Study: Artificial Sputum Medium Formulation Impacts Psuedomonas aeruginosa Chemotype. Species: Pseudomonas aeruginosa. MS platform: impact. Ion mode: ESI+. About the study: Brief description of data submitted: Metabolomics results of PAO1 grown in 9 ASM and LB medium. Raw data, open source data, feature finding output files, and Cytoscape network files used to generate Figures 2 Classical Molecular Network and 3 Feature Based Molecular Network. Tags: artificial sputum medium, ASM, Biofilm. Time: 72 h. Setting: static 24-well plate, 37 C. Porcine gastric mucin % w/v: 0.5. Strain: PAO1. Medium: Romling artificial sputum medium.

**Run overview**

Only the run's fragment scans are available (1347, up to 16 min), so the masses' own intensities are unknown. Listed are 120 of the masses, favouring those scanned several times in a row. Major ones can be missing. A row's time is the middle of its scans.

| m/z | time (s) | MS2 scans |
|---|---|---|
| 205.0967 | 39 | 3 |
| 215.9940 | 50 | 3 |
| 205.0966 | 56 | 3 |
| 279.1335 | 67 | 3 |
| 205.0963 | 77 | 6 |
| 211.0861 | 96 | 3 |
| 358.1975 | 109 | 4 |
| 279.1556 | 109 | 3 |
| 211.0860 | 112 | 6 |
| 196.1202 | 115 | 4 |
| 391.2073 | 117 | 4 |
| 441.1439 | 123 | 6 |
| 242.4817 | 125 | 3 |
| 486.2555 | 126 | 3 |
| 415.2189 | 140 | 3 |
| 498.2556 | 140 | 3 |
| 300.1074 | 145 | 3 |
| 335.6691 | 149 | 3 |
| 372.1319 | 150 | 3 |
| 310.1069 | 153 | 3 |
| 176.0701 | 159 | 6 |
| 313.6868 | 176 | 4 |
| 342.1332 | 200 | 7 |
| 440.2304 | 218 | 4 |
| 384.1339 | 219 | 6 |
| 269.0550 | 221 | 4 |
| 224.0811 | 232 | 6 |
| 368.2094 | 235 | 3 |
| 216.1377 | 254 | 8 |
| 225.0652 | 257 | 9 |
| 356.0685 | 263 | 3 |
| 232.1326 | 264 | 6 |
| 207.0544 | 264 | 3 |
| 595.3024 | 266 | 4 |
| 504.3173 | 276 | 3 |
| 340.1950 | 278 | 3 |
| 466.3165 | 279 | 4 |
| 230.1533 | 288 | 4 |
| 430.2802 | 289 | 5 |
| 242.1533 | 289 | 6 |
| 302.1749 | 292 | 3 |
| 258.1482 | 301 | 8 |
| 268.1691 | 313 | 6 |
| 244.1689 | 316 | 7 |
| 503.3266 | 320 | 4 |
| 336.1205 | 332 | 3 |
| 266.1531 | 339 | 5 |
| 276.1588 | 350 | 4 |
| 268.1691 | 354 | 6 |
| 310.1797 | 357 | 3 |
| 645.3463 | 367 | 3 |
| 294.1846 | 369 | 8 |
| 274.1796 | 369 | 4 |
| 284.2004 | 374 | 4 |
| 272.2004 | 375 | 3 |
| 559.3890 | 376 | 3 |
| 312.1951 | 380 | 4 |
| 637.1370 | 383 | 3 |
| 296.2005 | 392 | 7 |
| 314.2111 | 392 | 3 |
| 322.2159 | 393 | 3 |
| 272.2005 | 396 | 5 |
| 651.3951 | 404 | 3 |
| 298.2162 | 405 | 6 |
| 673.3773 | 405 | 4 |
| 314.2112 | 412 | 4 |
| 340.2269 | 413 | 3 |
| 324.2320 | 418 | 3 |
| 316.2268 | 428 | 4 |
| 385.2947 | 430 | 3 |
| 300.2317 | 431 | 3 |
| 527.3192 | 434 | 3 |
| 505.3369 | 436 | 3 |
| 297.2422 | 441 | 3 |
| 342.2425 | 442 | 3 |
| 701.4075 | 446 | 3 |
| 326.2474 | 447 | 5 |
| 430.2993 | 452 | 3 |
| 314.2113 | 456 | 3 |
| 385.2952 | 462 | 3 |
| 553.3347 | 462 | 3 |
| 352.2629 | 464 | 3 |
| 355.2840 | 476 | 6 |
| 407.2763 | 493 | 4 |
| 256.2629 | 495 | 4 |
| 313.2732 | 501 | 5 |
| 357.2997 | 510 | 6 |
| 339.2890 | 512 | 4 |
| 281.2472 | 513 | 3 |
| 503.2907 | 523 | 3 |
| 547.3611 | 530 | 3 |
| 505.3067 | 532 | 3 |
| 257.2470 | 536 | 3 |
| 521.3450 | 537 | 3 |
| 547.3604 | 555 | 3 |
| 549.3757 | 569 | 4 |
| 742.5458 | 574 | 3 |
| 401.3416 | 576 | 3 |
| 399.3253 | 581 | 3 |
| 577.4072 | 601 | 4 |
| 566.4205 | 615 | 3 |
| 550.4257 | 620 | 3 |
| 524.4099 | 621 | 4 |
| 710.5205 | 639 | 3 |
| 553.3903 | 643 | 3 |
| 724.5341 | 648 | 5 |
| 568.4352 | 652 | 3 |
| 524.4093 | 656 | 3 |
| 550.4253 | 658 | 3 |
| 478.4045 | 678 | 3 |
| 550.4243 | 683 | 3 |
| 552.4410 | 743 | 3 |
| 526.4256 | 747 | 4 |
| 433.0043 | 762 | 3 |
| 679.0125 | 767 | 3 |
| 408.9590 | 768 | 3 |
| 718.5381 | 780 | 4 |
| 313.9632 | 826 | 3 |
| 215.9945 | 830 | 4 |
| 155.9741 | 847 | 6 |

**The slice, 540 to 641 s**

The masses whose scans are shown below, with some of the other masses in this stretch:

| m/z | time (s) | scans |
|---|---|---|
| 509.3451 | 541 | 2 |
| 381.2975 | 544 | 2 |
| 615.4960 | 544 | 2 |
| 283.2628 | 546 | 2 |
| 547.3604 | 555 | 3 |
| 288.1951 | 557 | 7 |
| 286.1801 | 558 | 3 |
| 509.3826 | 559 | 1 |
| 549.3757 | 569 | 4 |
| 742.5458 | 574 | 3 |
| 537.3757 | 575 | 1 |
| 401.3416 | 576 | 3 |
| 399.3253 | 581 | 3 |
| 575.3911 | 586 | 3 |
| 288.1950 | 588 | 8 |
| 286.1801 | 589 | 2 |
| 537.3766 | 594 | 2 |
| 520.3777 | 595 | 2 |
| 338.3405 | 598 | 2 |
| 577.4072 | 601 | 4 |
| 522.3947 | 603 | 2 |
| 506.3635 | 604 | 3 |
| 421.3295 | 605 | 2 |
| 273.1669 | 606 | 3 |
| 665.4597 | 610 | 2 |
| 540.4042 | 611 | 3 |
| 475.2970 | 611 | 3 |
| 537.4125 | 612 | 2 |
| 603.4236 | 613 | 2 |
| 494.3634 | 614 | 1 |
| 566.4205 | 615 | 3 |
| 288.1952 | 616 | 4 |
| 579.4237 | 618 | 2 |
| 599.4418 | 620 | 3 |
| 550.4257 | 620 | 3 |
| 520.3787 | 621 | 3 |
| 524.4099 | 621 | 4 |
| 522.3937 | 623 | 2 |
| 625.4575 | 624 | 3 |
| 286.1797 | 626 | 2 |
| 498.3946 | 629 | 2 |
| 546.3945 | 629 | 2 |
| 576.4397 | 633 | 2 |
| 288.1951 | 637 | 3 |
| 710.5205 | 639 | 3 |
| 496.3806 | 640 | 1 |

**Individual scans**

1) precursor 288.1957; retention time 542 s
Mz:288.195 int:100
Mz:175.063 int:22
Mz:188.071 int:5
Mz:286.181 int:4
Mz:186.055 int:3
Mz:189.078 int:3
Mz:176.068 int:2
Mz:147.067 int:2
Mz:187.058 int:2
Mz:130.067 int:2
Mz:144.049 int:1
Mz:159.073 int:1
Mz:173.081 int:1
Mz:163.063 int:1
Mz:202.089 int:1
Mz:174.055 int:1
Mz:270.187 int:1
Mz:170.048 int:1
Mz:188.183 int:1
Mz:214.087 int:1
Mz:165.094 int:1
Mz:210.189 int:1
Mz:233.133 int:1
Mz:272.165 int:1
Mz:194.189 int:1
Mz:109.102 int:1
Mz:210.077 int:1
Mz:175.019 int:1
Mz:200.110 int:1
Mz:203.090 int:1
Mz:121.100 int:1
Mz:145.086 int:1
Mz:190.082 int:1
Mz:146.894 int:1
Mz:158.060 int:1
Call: Ion formula C18H26NO2+; adduct and structure open. Confidence 1.00.
Annotated peaks:
  m/z 147.067 C9H9NO+•
  m/z 174.055 C10H8NO2+
  m/z 175.063 C10H9NO2+•
  m/z 188.071 C11H10NO2+
  m/z 189.078 C11H11NO2+•
  m/z 288.195 C18H26NO2+ (precursor)

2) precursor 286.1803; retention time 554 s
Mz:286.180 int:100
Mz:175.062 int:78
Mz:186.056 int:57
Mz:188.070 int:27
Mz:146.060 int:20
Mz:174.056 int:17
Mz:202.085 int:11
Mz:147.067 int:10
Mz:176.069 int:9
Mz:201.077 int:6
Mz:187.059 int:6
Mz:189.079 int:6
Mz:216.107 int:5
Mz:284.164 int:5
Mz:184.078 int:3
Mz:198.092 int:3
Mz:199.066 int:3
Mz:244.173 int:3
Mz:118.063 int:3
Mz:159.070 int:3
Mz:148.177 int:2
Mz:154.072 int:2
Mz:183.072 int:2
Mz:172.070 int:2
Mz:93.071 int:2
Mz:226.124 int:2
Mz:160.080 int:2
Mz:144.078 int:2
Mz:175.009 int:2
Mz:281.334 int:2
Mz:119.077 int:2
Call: Likely formula C18H23NO2 ([M+H]+, ion C18H24NO2+). Confidence 0.94. Class: Quinolines and derivatives.
Annotated peaks:
  m/z 146.060 C9H8NO+
  m/z 147.067 C9H9NO+•
  m/z 174.056 C10H8NO2+
  m/z 175.062 C10H9NO2+•
  m/z 186.056 C11H8NO2+
  m/z 188.070 C11H10NO2+ (C7H14 lost)
  m/z 198.092 C13H12NO+ (C5H12O lost)
  m/z 202.085 C12H12NO2+ (C6H12 lost)
  m/z 286.180 C18H24NO2+ (precursor)

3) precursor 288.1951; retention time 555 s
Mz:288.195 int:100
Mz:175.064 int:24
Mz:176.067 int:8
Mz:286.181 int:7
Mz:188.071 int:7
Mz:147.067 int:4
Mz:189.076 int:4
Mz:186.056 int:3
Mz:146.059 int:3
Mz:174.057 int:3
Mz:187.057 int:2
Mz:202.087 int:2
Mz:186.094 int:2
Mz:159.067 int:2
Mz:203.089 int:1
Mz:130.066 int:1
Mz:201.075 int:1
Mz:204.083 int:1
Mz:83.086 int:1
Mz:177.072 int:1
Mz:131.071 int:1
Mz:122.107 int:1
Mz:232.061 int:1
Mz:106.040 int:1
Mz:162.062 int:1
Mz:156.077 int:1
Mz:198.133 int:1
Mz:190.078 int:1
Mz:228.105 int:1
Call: Ion formula C18H26NO2+; adduct and structure open. Confidence 1.00.
Annotated peaks:
  m/z 83.086 C6H11+
  m/z 130.066 C9H8N+
  m/z 146.059 C9H8NO+
  m/z 147.067 C9H9NO+•
  m/z 175.064 C10H9NO2+•
  m/z 188.071 C11H10NO2+
  m/z 202.087 C12H12NO2+ (C6H14 lost)
  m/z 288.195 C18H26NO2+ (precursor)

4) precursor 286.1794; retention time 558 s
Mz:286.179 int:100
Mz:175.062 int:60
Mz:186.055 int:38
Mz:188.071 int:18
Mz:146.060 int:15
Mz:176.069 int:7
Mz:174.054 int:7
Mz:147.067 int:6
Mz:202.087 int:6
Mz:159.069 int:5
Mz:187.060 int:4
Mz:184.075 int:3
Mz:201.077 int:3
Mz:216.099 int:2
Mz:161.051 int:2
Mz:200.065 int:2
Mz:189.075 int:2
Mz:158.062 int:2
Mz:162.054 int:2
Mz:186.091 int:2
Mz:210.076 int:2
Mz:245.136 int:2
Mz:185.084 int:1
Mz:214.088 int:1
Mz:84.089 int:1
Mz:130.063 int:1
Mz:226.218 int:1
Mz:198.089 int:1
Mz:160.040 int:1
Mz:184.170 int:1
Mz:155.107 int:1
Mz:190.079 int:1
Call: Likely formula C18H23NO2 ([M+H]+, ion C18H24NO2+). Confidence 0.95. Class: Quinolines and derivatives.
Annotated peaks:
  m/z 146.060 C9H8NO+
  m/z 147.067 C9H9NO+•
  m/z 175.062 C10H9NO2+•
  m/z 184.075 C12H10NO+
  m/z 186.055 C11H8NO2+
  m/z 188.071 C11H10NO2+ (C7H14 lost)
  m/z 202.087 C12H12NO2+ (C6H12 lost)
  m/z 286.179 C18H24NO2+ (precursor)

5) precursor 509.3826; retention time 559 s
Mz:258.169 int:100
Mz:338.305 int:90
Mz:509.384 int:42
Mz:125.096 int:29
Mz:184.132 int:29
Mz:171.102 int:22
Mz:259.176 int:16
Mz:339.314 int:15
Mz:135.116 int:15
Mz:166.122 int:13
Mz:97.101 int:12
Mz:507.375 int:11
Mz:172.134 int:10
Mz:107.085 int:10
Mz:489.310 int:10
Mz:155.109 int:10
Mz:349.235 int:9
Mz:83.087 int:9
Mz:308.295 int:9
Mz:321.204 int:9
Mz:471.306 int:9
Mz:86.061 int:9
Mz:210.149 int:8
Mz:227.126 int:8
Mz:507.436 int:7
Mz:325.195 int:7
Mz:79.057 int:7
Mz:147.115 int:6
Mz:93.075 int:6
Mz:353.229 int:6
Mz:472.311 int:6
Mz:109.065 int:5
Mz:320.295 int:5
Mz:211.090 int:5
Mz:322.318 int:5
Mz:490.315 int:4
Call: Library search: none. No formula scored well. By mass alone: 172.134 C9H18NO2+, 135.116 C10H15+, 109.065 C7H9O+, 107.085 C8H11+, 97.101 C7H13+, 86.061 C4H8NO+.

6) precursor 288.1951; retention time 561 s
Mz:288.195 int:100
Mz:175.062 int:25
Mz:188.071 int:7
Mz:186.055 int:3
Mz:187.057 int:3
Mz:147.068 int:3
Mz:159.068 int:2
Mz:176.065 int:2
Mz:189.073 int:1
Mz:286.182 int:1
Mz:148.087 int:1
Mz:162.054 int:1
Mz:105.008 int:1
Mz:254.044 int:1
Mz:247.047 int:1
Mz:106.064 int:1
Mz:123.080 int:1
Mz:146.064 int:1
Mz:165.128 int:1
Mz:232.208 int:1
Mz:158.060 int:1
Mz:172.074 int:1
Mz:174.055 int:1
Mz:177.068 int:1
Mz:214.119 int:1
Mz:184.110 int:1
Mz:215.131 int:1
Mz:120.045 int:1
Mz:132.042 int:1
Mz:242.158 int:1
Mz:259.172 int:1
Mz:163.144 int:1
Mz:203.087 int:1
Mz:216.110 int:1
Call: Ion formula C18H26NO2+; adduct and structure open. Confidence 1.00. Class: Quinolines and derivatives.
Annotated peaks:
  m/z 147.068 C9H9NO+•
  m/z 175.062 C10H9NO2+•
  m/z 188.071 C11H10NO2+
  m/z 288.195 C18H26NO2+ (precursor)

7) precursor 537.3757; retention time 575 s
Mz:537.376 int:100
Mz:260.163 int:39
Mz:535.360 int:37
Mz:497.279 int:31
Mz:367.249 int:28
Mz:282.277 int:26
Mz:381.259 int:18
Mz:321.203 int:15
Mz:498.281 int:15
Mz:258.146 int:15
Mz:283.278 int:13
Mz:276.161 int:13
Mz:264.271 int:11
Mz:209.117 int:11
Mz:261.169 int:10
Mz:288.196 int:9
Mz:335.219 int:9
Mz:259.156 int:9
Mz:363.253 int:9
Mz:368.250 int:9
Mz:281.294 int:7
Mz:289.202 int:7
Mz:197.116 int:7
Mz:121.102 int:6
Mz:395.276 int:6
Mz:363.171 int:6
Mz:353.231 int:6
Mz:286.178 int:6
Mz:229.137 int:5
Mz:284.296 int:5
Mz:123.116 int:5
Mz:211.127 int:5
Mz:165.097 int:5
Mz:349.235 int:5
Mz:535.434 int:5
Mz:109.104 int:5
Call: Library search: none. No formula scored well. By mass alone: 123.116 C9H15+, 121.102 C9H13+.

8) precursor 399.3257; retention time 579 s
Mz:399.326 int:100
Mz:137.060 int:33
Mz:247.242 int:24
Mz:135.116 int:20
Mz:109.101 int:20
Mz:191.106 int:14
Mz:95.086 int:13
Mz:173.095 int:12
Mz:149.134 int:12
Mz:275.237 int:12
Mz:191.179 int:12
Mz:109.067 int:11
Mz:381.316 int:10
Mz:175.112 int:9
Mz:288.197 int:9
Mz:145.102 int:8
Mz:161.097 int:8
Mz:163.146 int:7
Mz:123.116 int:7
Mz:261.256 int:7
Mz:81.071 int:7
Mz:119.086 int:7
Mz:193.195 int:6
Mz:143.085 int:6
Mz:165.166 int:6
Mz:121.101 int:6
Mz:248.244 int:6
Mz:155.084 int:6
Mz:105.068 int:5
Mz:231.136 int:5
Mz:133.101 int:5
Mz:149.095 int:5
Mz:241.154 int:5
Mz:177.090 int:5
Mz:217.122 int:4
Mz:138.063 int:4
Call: Ion formula C27H43O2+; adduct and structure open. Confidence 1.00. Class: Steroids and steroid derivatives.
Ranked candidates for C27H42O2 [M+H]+:
  9% CC(C)CCCC(C)C1CCC2C3CCC4=CC(=O)C(O)=CC4(C)C3CCC12C
  5% Cholest-4-ene-3,6-dione, (8x,9x,14x)-, CC(C)CCCC(C)C1CCC2C3CC(=O)C4=CC(=O)CCC4(C)C3CCC12C
  4% CC(CCCC(C)(C)O)C1CCC2C3CC=C4CC(=O)C=CC4(C)C3CCC12C
  4% CC(C)CCCC(C)C1CCC2C3CCC45OC4C(=O)C=CC5(C)C3CCC12C
  3% CC(C)CCCC(C)C1CCC2C3CCC4=CC(=O)CC(=O)C4(C)C3CCC12C (in silico)
  75% none of these
Annotated peaks:
  m/z 95.086 C7H11+
  m/z 109.101 C8H13+
  m/z 119.086 C9H11+
  m/z 121.101 C9H13+
  m/z 123.116 C9H15+
  m/z 133.101 C10H13+
  m/z 135.116 C10H15+
  m/z 137.060 C8H9O2+
  m/z 143.085 C11H11+
  m/z 145.102 C11H13+
  m/z 161.097 C11H13O+
  m/z 173.095 C12H13O+
  m/z 175.112 C12H15O+
  m/z 177.090 C11H13O2+
  m/z 191.106 C12H15O2+
  m/z 191.179 C14H23+
  m/z 193.195 C14H25+
  m/z 217.122 C14H17O2+
  m/z 247.242 C18H31+
  m/z 261.256 C19H33+
  m/z 275.237 C19H31O+
  m/z 381.316 C27H41O+ (H2O lost)
  m/z 399.326 C27H43O2+ (precursor)

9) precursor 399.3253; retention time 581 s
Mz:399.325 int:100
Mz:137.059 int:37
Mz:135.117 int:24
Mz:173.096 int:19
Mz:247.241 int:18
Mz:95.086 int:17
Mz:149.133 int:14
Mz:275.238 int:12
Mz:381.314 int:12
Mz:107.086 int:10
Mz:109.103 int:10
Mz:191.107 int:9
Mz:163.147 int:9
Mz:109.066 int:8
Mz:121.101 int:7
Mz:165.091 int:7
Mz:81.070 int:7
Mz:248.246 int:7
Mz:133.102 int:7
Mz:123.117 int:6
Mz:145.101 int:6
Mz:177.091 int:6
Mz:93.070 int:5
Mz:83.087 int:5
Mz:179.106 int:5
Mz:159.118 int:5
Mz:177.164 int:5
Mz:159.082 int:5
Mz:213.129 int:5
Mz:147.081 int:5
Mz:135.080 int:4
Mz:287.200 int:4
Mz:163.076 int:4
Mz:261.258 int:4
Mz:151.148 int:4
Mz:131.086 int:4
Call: Ion formula C27H43O2+; adduct and structure open. Confidence 1.00.
Ranked candidates for C27H42O2 [M+H]+:
  9% CC(C)CCCC(C)C1CCC2C3CCC4=CC(=O)C(O)=CC4(C)C3CCC12C
  5% Cholest-4-ene-3,6-dione, (8x,9x,14x)-, CC(C)CCCC(C)C1CCC2C3CC(=O)C4=CC(=O)CCC4(C)C3CCC12C
  4% CC(CCCC(C)(C)O)C1CCC2C3CC=C4CC(=O)C=CC4(C)C3CCC12C
  4% CC(C)CCCC(C)C1CCC2C3CCC45OC4C(=O)C=CC5(C)C3CCC12C
  3% CC(C)CCCC(C)C1CCC2C3CCC4=CC(=O)CC(=O)C4(C)C3CCC12C (in silico)
  75% none of these
Annotated peaks:
  m/z 81.070 C6H9+
  m/z 93.070 C7H9+
  m/z 95.086 C7H11+
  m/z 107.086 C8H11+
  m/z 121.101 C9H13+
  m/z 123.117 C9H15+
  m/z 131.086 C10H11+
  m/z 133.102 C10H13+
  m/z 135.080 C9H11O+
  m/z 135.117 C10H15+
  m/z 137.059 C8H9O2+
  m/z 145.101 C11H13+
  m/z 147.081 C10H11O+
  m/z 149.133 C11H17+
  m/z 151.148 C11H19+
  m/z 159.118 C12H15+
  m/z 163.076 C10H11O2+
  m/z 163.147 C12H19+
  m/z 165.091 C10H13O2+
  m/z 173.096 C12H13O+
  m/z 177.091 C11H13O2+
  m/z 177.164 C13H21+
  m/z 179.106 C11H15O2+
  m/z 191.107 C12H15O2+
  m/z 247.241 C18H31+
  m/z 261.258 C19H33+
  m/z 275.238 C19H31O+
  m/z 287.200 C19H27O2+
  m/z 381.314 C27H41O+ (H2O lost)
  m/z 399.325 C27H43O2+ (precursor)

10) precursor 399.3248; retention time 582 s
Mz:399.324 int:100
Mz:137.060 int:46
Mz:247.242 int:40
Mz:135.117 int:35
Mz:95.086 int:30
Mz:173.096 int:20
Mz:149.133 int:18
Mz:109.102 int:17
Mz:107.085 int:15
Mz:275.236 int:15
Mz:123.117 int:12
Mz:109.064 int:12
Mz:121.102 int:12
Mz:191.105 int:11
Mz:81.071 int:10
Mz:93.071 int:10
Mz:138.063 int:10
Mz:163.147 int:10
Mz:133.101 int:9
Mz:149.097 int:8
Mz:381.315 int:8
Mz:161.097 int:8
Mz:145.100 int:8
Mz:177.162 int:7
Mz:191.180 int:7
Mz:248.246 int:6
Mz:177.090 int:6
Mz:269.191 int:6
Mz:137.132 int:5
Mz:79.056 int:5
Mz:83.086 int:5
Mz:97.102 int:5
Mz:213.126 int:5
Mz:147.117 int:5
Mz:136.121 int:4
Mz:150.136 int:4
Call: Ion formula C27H43O2+; adduct and structure open. Confidence 1.00. Class: Steroids and steroid derivatives.
Ranked candidates for C27H42O2 [M+H]+:
  9% CC(C)CCCC(C)C1CCC2C3CCC4=CC(=O)C(O)=CC4(C)C3CCC12C
  5% Cholest-4-ene-3,6-dione, (8x,9x,14x)-, CC(C)CCCC(C)C1CCC2C3CC(=O)C4=CC(=O)CCC4(C)C3CCC12C
  4% CC(CCCC(C)(C)O)C1CCC2C3CC=C4CC(=O)C=CC4(C)C3CCC12C
  4% CC(C)CCCC(C)C1CCC2C3CCC45OC4C(=O)C=CC5(C)C3CCC12C
  3% CC(C)CCCC(C)C1CCC2C3CCC4=CC(=O)CC(=O)C4(C)C3CCC12C (in silico)
  75% none of these
Annotated peaks:
  m/z 81.071 C6H9+
  m/z 83.086 C6H11+
  m/z 93.071 C7H9+
  m/z 95.086 C7H11+
  m/z 97.102 C7H13+
  m/z 107.085 C8H11+
  m/z 109.064 C7H9O+
  m/z 109.102 C8H13+
  m/z 121.102 C9H13+
  m/z 123.117 C9H15+
  m/z 133.101 C10H13+
  m/z 135.117 C10H15+
  m/z 137.060 C8H9O2+
  m/z 137.132 C10H17+
  m/z 145.100 C11H13+
  m/z 147.117 C11H15+
  m/z 149.097 C10H13O+
  m/z 149.133 C11H17+
  m/z 161.097 C11H13O+
  m/z 173.096 C12H13O+
  m/z 177.090 C11H13O2+
  m/z 191.180 C14H23+
  m/z 213.126 C15H17O+
  m/z 247.242 C18H31+
  m/z 269.191 C19H25O+
  m/z 275.236 C19H31O+
  m/z 381.315 C27H41O+ (H2O lost)
  m/z 399.324 C27H43O2+ (precursor)

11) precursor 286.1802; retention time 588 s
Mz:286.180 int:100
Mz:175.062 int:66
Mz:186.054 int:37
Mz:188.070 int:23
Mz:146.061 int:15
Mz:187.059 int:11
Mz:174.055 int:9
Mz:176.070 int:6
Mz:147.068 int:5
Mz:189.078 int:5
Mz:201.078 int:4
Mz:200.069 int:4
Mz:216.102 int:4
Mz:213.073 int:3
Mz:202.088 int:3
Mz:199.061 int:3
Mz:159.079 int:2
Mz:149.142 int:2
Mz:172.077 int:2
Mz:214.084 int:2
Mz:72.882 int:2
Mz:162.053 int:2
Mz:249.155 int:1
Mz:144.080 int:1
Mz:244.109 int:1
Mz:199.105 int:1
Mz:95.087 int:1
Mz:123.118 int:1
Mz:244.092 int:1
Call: Likely formula C18H23NO2 ([M+H]+, ion C18H24NO2+). Confidence 0.95. Class: Quinolines and derivatives.
Annotated peaks:
  m/z 146.061 C9H8NO+
  m/z 174.055 C10H8NO2+
  m/z 175.062 C10H9NO2+•
  m/z 176.070 C10H10NO2+
  m/z 186.054 C11H8NO2+
  m/z 188.070 C11H10NO2+ (C7H14 lost)
  m/z 216.102 C13H14NO2+ (C5H10 lost)
  m/z 286.180 C18H24NO2+ (precursor)

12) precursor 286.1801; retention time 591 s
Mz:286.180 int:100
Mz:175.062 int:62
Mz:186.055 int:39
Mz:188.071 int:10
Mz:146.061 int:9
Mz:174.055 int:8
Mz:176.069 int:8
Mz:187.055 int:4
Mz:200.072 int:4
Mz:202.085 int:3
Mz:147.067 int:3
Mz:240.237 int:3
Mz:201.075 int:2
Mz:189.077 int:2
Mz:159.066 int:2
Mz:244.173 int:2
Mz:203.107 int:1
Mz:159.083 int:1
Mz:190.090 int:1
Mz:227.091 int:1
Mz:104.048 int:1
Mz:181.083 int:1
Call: Likely formula C18H23NO2 ([M+H]+, ion C18H24NO2+). Confidence 0.95. Class: Quinolines and derivatives.
Annotated peaks:
  m/z 174.055 C10H8NO2+
  m/z 175.062 C10H9NO2+•
  m/z 186.055 C11H8NO2+
  m/z 188.071 C11H10NO2+ (C7H14 lost)
  m/z 202.085 C12H12NO2+ (C6H12 lost)
  m/z 286.180 C18H24NO2+ (precursor)

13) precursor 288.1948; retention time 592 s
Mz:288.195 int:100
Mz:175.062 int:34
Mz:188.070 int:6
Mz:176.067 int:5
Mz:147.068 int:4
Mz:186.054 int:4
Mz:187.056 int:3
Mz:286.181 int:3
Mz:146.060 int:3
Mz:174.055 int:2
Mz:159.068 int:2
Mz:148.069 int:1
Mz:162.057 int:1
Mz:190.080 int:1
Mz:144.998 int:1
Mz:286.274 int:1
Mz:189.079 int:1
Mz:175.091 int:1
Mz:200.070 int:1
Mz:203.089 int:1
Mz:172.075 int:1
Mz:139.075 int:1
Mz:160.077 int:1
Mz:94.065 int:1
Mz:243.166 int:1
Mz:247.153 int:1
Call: Ion formula C18H26NO2+; adduct and structure open. Confidence 1.00. Class: Quinolines and derivatives.
Annotated peaks:
  m/z 146.060 C9H8NO+
  m/z 147.068 C9H9NO+•
  m/z 174.055 C10H8NO2+
  m/z 175.062 C10H9NO2+•
  m/z 188.070 C11H10NO2+
  m/z 288.195 C18H26NO2+ (precursor)

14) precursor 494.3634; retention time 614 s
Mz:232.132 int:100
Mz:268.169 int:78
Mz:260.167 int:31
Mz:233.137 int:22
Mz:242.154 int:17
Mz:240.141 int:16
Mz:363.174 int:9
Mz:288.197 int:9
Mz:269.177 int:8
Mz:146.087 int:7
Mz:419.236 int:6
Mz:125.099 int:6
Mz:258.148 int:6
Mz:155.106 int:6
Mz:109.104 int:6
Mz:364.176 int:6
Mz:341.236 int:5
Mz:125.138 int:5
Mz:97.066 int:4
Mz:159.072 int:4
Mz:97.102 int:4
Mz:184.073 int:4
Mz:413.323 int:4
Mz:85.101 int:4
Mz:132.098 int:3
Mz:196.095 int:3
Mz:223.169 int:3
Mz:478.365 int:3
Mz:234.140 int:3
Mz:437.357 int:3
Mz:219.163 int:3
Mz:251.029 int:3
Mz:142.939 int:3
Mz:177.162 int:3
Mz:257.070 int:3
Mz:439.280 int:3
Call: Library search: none. Tentative formulas, best first: C29H52NO3S+ 0.11.

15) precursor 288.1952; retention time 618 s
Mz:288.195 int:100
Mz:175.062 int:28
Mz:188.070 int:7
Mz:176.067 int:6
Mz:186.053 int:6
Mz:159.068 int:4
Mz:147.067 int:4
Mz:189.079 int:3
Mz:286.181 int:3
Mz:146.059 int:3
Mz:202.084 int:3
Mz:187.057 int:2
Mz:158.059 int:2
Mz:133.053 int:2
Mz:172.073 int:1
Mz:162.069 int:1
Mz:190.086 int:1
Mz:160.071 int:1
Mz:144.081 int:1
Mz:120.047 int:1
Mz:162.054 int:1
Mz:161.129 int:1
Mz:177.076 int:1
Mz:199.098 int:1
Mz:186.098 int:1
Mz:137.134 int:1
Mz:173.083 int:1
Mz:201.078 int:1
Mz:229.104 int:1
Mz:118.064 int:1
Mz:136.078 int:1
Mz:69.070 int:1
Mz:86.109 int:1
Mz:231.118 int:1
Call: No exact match. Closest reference: HMNQ, CCCCCCCCCc1[nH]c2ccccc2c(=O)c1C ([M+H]+ 286.2165), shifted by +1.9793 (+O -CH2). That gives C18H25NO2 ([M+H]+). The scaffold is a hypothesis.
Annotated peaks:
  m/z 144.081 C10H10N+
  m/z 146.059 C9H8NO+
  m/z 147.067 C9H9NO+•
  m/z 175.062 C10H9NO2+•
  m/z 188.070 C11H10NO2+
  m/z 189.079 C11H11NO2+•
  m/z 190.086 C11H12NO2+ (C7H14 lost)
  m/z 288.195 C18H26NO2+ (precursor)

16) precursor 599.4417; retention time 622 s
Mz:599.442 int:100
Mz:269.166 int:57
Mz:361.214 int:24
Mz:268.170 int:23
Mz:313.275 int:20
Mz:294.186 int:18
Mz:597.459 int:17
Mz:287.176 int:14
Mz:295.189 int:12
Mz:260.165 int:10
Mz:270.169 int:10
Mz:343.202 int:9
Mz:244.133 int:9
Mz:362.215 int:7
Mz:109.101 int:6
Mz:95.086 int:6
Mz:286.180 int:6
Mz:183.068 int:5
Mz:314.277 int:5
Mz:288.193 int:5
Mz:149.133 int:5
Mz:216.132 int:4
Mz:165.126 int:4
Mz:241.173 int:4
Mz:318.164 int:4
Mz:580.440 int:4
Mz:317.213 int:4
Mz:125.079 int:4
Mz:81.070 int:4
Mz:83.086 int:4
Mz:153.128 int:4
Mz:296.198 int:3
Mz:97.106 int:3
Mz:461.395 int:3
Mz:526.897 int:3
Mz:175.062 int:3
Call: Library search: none. Tentative formulas, best first: C36H59N2O5+ 0.16. By mass alone: 149.133 C11H17+, 109.101 C8H13+, 95.086 C7H11+, 83.086 C6H11+, 81.070 C6H9+.

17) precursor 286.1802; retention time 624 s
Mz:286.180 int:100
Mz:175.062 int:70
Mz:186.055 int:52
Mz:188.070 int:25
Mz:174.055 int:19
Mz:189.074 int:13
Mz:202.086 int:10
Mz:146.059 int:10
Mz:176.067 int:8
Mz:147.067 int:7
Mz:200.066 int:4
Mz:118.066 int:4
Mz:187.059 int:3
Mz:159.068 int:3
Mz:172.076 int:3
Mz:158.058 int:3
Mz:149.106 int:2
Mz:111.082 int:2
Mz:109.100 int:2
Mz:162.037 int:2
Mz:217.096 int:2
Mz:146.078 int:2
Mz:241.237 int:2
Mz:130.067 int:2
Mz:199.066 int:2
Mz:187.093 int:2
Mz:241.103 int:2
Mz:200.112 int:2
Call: Likely formula C18H23NO2 ([M+H]+, ion C18H24NO2+). Confidence 0.95. Class: Quinolines and derivatives.
Annotated peaks:
  m/z 118.066 C8H8N+
  m/z 147.067 C9H9NO+•
  m/z 172.076 C11H10NO+
  m/z 174.055 C10H8NO2+
  m/z 175.062 C10H9NO2+•
  m/z 186.055 C11H8NO2+
  m/z 188.070 C11H10NO2+ (C7H14 lost)
  m/z 202.086 C12H12NO2+ (C6H12 lost)
  m/z 286.180 C18H24NO2+ (precursor)

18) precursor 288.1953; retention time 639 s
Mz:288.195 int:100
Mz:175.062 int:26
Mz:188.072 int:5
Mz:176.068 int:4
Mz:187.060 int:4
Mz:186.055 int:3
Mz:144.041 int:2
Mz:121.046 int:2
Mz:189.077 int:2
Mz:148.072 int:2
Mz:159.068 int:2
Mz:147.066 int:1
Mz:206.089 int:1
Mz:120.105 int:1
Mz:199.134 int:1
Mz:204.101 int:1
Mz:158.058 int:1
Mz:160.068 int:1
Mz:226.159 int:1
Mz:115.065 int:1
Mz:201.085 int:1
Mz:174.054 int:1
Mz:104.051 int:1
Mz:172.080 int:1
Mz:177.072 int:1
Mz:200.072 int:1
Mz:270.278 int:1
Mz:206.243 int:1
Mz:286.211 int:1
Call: Ion formula C18H26NO2+; adduct and structure open. Confidence 1.00. Class: Quinolines and derivatives.
Annotated peaks:
  m/z 175.062 C10H9NO2+•
  m/z 188.072 C11H10NO2+
  m/z 204.101 C12H14NO2+ (C6H12 lost)
  m/z 226.159 C16H20N+ (C2H6O2 lost)
  m/z 288.195 C18H26NO2+ (precursor)

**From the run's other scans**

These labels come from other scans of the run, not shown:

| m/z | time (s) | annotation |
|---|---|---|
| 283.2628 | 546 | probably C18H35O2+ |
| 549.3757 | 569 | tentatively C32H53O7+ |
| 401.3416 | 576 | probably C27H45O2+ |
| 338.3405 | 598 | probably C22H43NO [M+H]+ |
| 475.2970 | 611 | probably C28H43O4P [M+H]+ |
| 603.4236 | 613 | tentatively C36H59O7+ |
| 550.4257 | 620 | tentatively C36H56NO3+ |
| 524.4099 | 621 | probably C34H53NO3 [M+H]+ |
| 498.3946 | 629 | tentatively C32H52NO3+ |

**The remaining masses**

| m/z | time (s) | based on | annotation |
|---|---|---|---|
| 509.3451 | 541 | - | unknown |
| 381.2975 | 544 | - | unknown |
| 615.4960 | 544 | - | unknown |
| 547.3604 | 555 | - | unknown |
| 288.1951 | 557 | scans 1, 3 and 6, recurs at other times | C18H26NO2+ (perhaps background, or a peak's tail) |
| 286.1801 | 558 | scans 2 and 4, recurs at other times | probably C18H23NO2 [M+H]+ (perhaps background, or a peak's tail) |
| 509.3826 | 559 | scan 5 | unknown |
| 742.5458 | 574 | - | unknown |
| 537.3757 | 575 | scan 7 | unknown |
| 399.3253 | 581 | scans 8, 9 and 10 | C27H43O2+ |
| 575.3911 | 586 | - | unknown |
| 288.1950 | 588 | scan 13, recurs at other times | C18H26NO2+ (perhaps background, or a peak's tail) |
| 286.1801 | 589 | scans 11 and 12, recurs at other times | probably C18H23NO2 [M+H]+ (perhaps background, or a peak's tail) |
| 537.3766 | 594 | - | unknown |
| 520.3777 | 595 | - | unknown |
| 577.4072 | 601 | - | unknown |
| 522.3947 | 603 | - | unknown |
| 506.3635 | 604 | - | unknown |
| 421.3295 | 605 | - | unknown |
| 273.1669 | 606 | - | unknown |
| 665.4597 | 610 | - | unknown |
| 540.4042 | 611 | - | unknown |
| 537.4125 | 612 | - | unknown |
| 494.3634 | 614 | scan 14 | unknown |
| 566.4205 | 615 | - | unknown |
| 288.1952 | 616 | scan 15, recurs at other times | probably C18H25NO2 [M+H]+ (perhaps background, or a peak's tail) |
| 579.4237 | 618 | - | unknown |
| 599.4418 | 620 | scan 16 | unknown |
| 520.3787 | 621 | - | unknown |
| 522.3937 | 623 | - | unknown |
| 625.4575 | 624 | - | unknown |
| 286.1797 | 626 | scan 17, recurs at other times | probably C18H23NO2 [M+H]+ (perhaps background, or a peak's tail) |
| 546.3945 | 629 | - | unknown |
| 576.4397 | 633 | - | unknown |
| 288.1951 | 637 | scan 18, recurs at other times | C18H26NO2+ (perhaps background, or a peak's tail) |
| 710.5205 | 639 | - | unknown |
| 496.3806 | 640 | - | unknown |